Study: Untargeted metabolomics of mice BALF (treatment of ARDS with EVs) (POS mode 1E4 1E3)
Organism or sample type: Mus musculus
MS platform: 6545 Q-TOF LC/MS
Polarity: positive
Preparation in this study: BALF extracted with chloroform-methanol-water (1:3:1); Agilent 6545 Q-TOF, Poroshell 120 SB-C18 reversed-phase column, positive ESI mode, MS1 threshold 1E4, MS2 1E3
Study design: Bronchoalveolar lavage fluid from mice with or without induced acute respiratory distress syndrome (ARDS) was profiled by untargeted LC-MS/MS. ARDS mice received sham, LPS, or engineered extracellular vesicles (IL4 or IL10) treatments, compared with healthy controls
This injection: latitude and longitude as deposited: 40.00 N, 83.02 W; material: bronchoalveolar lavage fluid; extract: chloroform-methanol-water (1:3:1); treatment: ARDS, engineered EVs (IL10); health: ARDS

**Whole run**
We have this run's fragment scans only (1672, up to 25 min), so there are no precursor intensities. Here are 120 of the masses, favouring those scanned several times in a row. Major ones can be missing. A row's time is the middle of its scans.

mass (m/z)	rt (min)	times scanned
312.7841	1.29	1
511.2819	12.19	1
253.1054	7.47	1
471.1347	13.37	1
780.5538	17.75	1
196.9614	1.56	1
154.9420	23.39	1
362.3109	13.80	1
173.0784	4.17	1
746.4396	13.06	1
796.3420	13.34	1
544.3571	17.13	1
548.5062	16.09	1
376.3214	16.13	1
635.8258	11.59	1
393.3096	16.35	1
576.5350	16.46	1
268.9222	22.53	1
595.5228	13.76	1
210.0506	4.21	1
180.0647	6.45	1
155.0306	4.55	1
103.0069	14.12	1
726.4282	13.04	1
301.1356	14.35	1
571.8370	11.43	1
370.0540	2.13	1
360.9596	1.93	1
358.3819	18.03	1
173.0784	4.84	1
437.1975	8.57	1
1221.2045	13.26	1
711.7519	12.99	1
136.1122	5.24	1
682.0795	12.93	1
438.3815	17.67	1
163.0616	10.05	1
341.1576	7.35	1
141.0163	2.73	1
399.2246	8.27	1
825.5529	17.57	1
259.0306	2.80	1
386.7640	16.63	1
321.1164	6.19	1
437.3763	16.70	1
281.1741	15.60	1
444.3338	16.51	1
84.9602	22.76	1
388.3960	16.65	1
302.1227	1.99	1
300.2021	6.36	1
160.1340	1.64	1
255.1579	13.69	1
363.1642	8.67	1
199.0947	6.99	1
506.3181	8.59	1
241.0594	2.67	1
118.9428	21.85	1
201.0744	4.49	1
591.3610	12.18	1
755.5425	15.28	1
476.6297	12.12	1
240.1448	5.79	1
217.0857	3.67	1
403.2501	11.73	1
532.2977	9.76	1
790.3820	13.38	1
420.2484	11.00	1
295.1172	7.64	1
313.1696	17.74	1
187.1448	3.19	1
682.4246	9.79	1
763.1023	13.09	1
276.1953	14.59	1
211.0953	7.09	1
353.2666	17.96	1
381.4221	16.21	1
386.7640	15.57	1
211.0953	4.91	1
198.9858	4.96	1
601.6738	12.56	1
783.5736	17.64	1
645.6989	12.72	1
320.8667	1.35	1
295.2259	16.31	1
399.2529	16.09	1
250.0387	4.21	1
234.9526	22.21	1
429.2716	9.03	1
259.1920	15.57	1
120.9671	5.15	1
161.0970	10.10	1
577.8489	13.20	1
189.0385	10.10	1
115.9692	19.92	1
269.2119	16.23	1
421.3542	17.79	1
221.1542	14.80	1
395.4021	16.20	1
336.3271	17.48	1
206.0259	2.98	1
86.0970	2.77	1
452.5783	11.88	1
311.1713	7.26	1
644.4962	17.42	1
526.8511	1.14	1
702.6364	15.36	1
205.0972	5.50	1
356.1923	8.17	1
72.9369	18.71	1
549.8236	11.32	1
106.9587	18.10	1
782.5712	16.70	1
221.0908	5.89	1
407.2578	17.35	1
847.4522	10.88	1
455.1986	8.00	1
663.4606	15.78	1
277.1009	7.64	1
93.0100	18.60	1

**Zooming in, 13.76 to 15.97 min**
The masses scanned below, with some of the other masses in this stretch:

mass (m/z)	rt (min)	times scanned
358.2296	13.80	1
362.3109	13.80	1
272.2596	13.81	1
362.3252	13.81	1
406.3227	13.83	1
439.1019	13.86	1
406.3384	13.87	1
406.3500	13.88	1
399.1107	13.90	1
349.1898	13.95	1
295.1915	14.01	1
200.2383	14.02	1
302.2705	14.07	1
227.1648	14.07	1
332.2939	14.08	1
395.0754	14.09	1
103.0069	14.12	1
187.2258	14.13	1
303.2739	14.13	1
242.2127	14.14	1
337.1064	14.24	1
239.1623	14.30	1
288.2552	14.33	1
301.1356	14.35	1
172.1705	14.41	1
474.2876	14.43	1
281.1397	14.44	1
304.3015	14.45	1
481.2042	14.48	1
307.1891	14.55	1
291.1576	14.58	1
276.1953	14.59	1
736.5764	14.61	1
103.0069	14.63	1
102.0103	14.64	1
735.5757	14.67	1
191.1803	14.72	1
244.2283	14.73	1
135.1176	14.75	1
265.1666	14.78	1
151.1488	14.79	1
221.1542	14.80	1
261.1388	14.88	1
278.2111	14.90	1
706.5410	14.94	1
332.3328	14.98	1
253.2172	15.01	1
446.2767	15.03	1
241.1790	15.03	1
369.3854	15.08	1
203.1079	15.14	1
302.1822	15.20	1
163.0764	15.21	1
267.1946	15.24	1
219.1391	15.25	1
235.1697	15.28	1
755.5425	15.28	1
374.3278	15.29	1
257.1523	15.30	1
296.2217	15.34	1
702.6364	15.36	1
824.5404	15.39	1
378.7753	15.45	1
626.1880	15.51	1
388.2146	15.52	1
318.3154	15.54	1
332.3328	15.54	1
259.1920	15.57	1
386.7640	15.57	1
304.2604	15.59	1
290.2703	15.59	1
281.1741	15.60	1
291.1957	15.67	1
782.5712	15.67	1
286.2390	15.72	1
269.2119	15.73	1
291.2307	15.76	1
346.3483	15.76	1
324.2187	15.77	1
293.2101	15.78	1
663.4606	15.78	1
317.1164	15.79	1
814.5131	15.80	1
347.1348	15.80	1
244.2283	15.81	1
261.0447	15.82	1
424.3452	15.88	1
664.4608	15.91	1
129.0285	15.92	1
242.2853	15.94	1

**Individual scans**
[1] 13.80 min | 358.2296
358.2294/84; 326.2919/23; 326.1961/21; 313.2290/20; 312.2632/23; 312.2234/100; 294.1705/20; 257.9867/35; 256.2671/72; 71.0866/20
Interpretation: Precursor loses CH2O2 to 312.2234.

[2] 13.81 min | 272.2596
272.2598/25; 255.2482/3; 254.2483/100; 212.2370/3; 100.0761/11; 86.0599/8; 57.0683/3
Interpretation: Ion C16H34NO2+, likely [M+H]+ of C16H33NO2; structure open. (p = 0.81).
Possible structures for C16H33NO2 [M+H]+ (probability): 0.11 CCCCCCCCCCCCN1CCOC(O)C1 (in silico); 0.89 something else
Annotated peaks: 86.0599 = C4H8NO+ (C12H26O lost); 100.0761 = C5H10NO+ (C11H24O lost); 254.2483 = C16H32NO+ (H2O lost); 272.2598 = precursor

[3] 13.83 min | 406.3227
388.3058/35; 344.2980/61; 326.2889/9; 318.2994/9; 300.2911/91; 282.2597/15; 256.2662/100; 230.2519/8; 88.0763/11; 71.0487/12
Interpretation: Unknown.

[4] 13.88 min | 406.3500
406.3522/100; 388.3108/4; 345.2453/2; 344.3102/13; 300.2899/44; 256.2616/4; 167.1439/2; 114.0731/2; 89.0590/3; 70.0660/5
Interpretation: Unknown.

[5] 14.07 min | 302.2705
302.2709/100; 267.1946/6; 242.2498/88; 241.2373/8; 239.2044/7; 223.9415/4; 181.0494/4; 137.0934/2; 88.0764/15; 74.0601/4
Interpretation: Precursor loses C2H4O2 to 242.2498. Tentative formulas, best first: C17H36NO3+, score 0.56. Top candidate: [M+H]+ of C17H35NO3. Under C17H36NO3+: peaks explained: 242.2498 C15H32NO+, 88.0764 C4H10NO+, 74.0601 C3H8NO+.

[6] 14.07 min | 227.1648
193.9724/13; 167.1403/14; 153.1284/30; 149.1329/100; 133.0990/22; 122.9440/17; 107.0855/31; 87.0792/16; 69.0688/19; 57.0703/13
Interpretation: Tentatively Methyl dihydrojasmonate, CCCCCC1C(=O)CCC1CC(=O)OC (C13H22O3, [M+H]+). (p = 0.56).
Possible structures for C13H22O3 [M+H]+ (probability): 0.56 Methyl dihydrojasmonate, CCCCCC1C(=O)CCC1CC(=O)OC; 0.44 something else
Annotated peaks: 57.0703 = C4H9+ (C9H14O3 lost); 69.0688 = C5H9+ (C8H14O3 lost); 107.0855 = C8H11+ (C5H12O3 lost); 149.1329 = C11H17+ (C2H6O3 lost); 153.1284 = C10H17O+ (C3H6O2 lost)

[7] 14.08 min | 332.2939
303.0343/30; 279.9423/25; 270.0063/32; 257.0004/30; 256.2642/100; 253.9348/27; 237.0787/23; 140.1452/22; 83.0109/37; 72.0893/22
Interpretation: Unassigned.

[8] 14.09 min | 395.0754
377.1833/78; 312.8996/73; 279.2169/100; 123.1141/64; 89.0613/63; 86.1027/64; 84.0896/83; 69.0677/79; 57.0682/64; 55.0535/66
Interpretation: Best ion formula, uncertain: C19H16NaO8+. Some main peaks are unassigned, so the spectrum may be mixed.

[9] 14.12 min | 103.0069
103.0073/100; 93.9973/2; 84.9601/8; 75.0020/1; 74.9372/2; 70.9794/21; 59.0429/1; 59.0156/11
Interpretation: Likely inorganic or metal-containing ion. (p = 0.80)

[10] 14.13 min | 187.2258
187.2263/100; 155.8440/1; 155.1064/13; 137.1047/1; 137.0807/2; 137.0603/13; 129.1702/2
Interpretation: Best ion formula, uncertain: C12H28N+. What was isolated is the M+1 isotope of that ion.

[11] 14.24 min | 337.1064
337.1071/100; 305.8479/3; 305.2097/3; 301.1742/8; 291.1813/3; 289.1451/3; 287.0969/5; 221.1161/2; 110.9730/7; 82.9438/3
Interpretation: Best ion formula, uncertain: C18H18NaO5+. This ion alone may not settle the call.

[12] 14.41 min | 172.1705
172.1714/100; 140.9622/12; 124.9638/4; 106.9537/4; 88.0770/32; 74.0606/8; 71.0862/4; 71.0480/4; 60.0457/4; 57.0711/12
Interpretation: Ion C10H22NO+, likely [M+H]+ of C10H21NO; structure open. (p = 0.99).
Possible structures for C10H21NO [M+H]+ (probability): 0.19 Decanamide, CCCCCCCCCC(N)=O; 0.81 something else
Annotated peaks: 57.0711 = C4H9+ (C6H13NO lost); 60.0457 = C2H6NO+ (C8H16 lost); 71.0862 = C5H11+ (C5H11NO lost); 74.0606 = C3H8NO+ (C7H14 lost); 88.0770 = C4H10NO+ (C6H12 lost); 172.1714 = precursor

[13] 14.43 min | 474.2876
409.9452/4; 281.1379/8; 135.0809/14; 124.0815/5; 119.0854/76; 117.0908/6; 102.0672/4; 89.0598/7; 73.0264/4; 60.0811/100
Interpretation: No confident match or formula.

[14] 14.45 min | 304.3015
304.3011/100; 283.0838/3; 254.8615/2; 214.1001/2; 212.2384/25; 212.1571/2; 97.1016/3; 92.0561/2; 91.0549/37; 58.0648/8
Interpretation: Benzododecinium, CCCCCCCCCCCC[N+](C)(C)Cc1ccccc1 or a close isomer (C21H38N, [M]+). (p = 0.94). Likely class: Benzene and substituted derivatives.
Annotated peaks: 58.0648 = C3H8N+; 91.0549 = C7H7+; 97.1016 = C7H13+; 212.2384 = C14H30N+ (C7H8 lost); 304.3011 = precursor

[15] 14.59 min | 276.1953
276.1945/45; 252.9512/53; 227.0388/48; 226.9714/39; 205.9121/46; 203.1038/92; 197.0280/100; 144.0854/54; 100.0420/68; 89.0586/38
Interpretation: Best ion formula, uncertain: C15H27NNaO2+. This ion alone may not settle the call. Some main peaks are unassigned, so the spectrum may be mixed.

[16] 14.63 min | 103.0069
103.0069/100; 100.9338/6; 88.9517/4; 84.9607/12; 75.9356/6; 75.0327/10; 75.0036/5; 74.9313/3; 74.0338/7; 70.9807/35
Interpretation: Likely inorganic or metal-containing ion. (p = 0.80)

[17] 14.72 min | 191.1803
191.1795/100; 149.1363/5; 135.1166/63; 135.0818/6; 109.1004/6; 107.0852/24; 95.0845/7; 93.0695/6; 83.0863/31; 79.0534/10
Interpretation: The ion is C14H23+. (p = 1.00).
Annotated peaks: 79.0534 = C6H7+ (C8H16 lost); 83.0863 = C6H11+ (C8H12 lost); 93.0695 = C7H9+ (C7H14 lost); 107.0852 = C8H11+ (C6H12 lost); 109.1004 = C8H13+ (C6H10 lost); 135.1166 = C10H15+ (C4H8 lost); 191.1795 = precursor

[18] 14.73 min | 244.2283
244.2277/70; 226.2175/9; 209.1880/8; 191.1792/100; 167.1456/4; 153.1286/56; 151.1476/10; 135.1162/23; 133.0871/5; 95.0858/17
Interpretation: The ion is C14H30NO2+. This ion alone may not settle the call. (p = 0.95).
Annotated peaks: 95.0858 = C7H11+; 151.1476 = C11H19+; 191.1792 = C14H23+ (2 H2O + NH3 lost); 226.2175 = C14H28NO+ (H2O lost); 244.2277 = precursor

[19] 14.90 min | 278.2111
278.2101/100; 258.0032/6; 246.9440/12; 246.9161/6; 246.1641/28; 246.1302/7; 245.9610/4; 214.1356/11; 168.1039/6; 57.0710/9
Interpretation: Best ion formula, uncertain: C15H29NNaO2+. This ion alone may not settle the call.

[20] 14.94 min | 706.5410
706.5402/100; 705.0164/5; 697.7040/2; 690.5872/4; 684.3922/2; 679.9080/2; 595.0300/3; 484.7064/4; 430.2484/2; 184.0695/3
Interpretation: Best ion formula, uncertain: C38H77NO8P+.

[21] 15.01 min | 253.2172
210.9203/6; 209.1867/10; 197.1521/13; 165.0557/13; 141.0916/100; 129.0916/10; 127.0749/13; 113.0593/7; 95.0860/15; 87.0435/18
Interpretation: The ion is C16H29O2+. (p = 0.99).
Annotated peaks: 87.0435 = C4H7O2+ (C12H22 lost); 95.0860 = C7H11+ (C9H18O2 lost); 113.0593 = C6H9O2+ (C10H20 lost); 127.0749 = C7H11O2+ (C9H18 lost); 129.0916 = C7H13O2+ (C9H16 lost); 141.0916 = C8H13O2+ (C8H16 lost)

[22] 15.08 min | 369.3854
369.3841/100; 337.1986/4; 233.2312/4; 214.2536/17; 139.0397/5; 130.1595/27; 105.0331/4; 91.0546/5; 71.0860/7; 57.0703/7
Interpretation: The ion is C23H49N2O+. (p = 0.94).
Annotated peaks: 57.0703 = C4H9+; 71.0860 = C5H11+; 91.0546 = C7H7+; 130.1595 = C8H20N+; 214.2536 = C14H32N+ (C9H17NO lost); 369.3841 = precursor

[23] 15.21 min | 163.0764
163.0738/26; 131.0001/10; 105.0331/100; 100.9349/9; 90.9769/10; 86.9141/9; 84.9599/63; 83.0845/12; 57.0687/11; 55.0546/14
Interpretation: The ion is C10H11O2+. (p = 0.99).
Possible structures for C10H12O3 [M+H-H2O]+ (probability): 0.06 2-hydroxypropyl benzoate, CC(O)COC(=O)c1ccccc1; 0.04 3-hydroxypropyl benzoate, O=C(OCCCO)c1ccccc1; 0.90 something else
Annotated peaks: 55.0546 = C4H7+ (C6H4O2 lost); 105.0331 = C7H5O+ (C3H6O lost)

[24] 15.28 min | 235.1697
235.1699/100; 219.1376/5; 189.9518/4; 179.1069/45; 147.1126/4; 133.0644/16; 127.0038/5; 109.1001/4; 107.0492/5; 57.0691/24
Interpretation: Ion C15H23O2+, likely [M+H]+ of C15H22O2; structure open. (p = 0.99).
Possible structures for C15H22O2 [M+H]+ (probability): 0.31 CCc1ccc(C(=O)OC(CC)C(C)C)cc1; 0.69 something else
Annotated peaks: 57.0691 = C4H9+ (C11H14O2 lost); 107.0492 = C7H7O+ (C8H16O lost); 133.0644 = C9H9O+ (C6H14O lost); 179.1069 = C11H15O2+ (C4H8 lost); 219.1376 = C14H19O2+ (CH4 lost); 235.1699 = precursor

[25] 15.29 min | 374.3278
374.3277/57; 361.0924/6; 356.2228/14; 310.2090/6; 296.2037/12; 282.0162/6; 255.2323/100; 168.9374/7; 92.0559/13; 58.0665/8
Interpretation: Best ion formula, uncertain: C21H44NO4+. (p = 0.76).
Annotated peaks: 58.0665 = C3H8N+; 255.2323 = C16H31O2+ (C5H13NO2 lost); 374.3277 = precursor

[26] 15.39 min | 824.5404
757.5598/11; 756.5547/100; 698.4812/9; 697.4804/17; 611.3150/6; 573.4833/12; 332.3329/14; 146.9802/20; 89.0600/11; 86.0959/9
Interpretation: Not annotated.

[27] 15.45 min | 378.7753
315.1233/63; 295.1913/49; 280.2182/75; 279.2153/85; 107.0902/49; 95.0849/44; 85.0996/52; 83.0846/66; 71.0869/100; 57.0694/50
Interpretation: Unassigned.

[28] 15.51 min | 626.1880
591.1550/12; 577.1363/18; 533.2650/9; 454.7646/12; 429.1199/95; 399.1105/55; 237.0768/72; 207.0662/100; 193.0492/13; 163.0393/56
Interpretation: Ion C31H32NO13+, likely [M+NH4]+ of C31H28O13; structure open. (p = 0.91).
Possible structures for C31H28O13 [M+NH4]+ (probability): 0.15 COC(=O)c1ccc(C(=O)OCCOC(=O)c2ccc(C(=O)OCCOC(=O)c3ccc(C(=O)OCCO)cc3)cc2)cc1 (in silico); 0.85 something else
Annotated peaks: 163.0393 = C9H7O3+; 193.0492 = C10H9O4+; 207.0662 = C11H11O4+; 237.0768 = C12H13O5+; 399.1105 = C21H19O8+; 429.1199 = C22H21O9+ (C9H11NO4 lost); 577.1363 = C30H25O12+; 591.1550 = C31H27O12+ (H2O + NH3 lost)

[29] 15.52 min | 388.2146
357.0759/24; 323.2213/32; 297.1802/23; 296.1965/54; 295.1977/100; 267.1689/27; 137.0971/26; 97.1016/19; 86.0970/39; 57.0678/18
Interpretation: Not annotated.

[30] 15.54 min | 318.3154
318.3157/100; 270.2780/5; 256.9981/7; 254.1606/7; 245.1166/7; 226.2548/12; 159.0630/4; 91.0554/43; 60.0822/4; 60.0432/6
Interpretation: Best ion formula, uncertain: C22H40N+. (p = 0.66).
Annotated peaks: 91.0554 = C7H7+; 226.2548 = C15H32N+ (C7H8 lost); 318.3157 = precursor

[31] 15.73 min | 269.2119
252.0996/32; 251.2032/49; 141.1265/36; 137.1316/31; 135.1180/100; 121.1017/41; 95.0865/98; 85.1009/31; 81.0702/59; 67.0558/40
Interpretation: The ion is C16H29O3+. (p = 0.99).
Annotated peaks: 81.0702 = C6H9+ (C10H20O3 lost); 85.1009 = C6H13+ (C10H16O3 lost); 95.0865 = C7H11+ (C9H18O3 lost); 121.1017 = C9H13+ (C7H16O3 lost); 135.1180 = C10H15+ (C6H14O3 lost); 251.2032 = C16H27O2+ (H2O lost)

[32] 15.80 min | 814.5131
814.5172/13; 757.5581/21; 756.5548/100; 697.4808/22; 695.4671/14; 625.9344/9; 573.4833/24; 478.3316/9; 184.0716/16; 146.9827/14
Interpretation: No annotation.

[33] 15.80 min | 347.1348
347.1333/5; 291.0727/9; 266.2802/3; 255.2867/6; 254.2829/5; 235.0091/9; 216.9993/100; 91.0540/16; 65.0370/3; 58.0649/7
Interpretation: No confident match or formula.

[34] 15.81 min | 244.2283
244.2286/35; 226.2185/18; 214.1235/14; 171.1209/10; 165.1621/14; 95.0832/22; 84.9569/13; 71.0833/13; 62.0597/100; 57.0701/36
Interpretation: Level 3: NAE 12:0 | C14H29NO2 | [M+H]+. The spectrum gives chain length, not branching or attachment site.
Annotated peaks: 57.0701 = C4H9+ (C10H21NO2 lost); 62.0597 = C2H8NO+ (C12H22O lost); 226.2185 = C14H28NO+ (H2O lost); 244.2286 = precursor

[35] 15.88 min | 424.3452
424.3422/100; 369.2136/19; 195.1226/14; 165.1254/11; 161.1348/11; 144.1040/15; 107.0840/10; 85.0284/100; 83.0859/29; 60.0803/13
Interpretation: The ion is C25H46NO4+. (p = 0.96). Likely class: Fatty Acyls.
Annotated peaks: 60.0803 = C3H10N+; 83.0859 = C6H11+; 85.0284 = C4H5O2+; 424.3422 = precursor

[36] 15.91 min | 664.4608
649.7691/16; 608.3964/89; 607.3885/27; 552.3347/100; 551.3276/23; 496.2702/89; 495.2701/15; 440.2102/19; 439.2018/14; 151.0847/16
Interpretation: Precursor loses C4H8 to 608.3964.

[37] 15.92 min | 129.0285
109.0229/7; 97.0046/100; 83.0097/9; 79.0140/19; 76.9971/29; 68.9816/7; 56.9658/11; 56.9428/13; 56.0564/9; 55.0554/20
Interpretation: Unassigned.

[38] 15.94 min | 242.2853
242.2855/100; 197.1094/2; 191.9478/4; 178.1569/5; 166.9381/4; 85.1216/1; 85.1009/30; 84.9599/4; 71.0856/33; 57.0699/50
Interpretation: The ion is C16H36N+. (p = 1.00). Likely class: Organonitrogen compounds.
Annotated peaks: 57.0699 = C4H9+ (C12H27N lost); 71.0856 = C5H11+ (C11H25N lost); 85.1009 = C6H13+ (C10H23N lost); 242.2855 = precursor

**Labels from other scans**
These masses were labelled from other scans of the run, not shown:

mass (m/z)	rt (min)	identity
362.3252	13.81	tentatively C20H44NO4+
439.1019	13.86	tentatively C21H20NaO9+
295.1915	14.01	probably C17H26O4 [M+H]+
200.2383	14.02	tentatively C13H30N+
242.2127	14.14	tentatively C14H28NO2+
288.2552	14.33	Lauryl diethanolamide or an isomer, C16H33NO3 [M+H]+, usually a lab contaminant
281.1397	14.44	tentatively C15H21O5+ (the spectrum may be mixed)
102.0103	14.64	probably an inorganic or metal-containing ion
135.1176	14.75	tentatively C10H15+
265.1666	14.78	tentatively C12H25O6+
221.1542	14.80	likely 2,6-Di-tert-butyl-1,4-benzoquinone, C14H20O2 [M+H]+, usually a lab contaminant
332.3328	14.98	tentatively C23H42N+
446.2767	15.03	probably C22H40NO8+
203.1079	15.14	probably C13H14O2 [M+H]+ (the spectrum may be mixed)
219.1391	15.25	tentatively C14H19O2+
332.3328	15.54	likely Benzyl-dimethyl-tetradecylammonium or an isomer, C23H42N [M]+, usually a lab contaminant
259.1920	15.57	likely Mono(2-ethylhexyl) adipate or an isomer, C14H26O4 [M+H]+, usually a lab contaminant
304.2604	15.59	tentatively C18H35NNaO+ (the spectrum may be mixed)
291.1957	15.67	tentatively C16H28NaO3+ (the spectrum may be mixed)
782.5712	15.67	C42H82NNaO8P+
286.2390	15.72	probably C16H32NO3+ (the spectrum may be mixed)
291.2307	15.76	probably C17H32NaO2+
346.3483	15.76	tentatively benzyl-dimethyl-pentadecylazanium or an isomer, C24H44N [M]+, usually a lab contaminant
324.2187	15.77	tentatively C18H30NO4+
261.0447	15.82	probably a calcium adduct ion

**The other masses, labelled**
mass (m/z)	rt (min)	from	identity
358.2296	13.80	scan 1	not assigned
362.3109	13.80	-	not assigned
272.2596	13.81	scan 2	probably C16H33NO2 [M+H]+
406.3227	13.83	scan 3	not assigned
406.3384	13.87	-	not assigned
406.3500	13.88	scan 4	not assigned
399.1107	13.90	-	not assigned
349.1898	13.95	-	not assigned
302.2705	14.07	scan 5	not assigned
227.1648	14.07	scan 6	tentatively Methyl dihydrojasmonate, C13H22O3 [M+H]+
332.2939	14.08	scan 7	not assigned
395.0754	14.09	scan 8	tentatively C19H16NaO8+ (the spectrum may be mixed)
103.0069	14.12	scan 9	probably an inorganic or metal-containing ion
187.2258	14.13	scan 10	perhaps an isotope peak of C12H28N+
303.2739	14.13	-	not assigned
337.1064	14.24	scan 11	tentatively C18H18NaO5+
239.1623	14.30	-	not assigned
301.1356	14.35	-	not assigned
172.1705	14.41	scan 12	probably C10H21NO [M+H]+
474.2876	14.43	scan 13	not assigned
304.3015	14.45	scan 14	Benzododecinium or an isomer, C21H38N [M]+, usually a lab contaminant
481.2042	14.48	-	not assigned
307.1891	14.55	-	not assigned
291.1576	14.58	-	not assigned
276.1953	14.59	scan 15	tentatively C15H27NNaO2+ (the spectrum may be mixed)
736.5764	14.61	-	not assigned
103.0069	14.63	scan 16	probably an inorganic or metal-containing ion
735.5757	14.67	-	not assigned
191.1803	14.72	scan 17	C14H23+
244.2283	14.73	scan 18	probably C14H30NO2+
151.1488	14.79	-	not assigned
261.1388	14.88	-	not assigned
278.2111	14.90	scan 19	tentatively C15H29NNaO2+
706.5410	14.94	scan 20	tentatively C38H77NO8P+
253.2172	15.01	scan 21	C16H29O2+
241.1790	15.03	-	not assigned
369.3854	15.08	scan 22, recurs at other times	C23H49N2O+ (perhaps background, or a peak's tail)
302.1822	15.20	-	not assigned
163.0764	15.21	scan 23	C10H11O2+
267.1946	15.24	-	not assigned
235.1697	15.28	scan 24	probably C15H22O2 [M+H]+
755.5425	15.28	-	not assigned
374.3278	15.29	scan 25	tentatively C21H44NO4+
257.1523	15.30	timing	probably [M+Na]+ of the molecule that gives 235.1697 (C15H22O2)
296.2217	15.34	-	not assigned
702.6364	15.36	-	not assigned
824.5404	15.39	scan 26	not assigned
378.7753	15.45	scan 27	not assigned
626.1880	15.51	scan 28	probably C31H28O13 [M+NH4]+
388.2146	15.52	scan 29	not assigned
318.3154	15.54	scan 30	tentatively C22H40N+
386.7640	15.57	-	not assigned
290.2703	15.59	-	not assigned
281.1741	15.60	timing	probably [M+Na]+ of the molecule that gives 259.1920 (likely Mono(2-ethylhexyl) adipate or an isomer), usually a lab contaminant
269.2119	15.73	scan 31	C16H29O3+
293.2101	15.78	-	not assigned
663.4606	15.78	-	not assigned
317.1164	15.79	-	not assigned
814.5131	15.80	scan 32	not assigned
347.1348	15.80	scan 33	not assigned
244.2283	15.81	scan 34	NAE 12:0, C14H29NO2 [M+H]+
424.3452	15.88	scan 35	C25H46NO4+
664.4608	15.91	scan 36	not assigned
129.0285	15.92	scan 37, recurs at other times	not assigned (perhaps background, or a peak's tail)
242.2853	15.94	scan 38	C16H36N+

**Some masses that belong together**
- At 15.28 min, 2 masses probably come from one molecule, C15H22O2: 235.1697 [M+H]+ and 257.1523 [M+Na]+.
- At 15.57 min, 2 masses probably come from one molecule, likely Mono(2-ethylhexyl) adipate or an isomer (C14H26O4), usually a lab contaminant: 259.1920 [M+H]+ and 281.1741 [M+Na]+.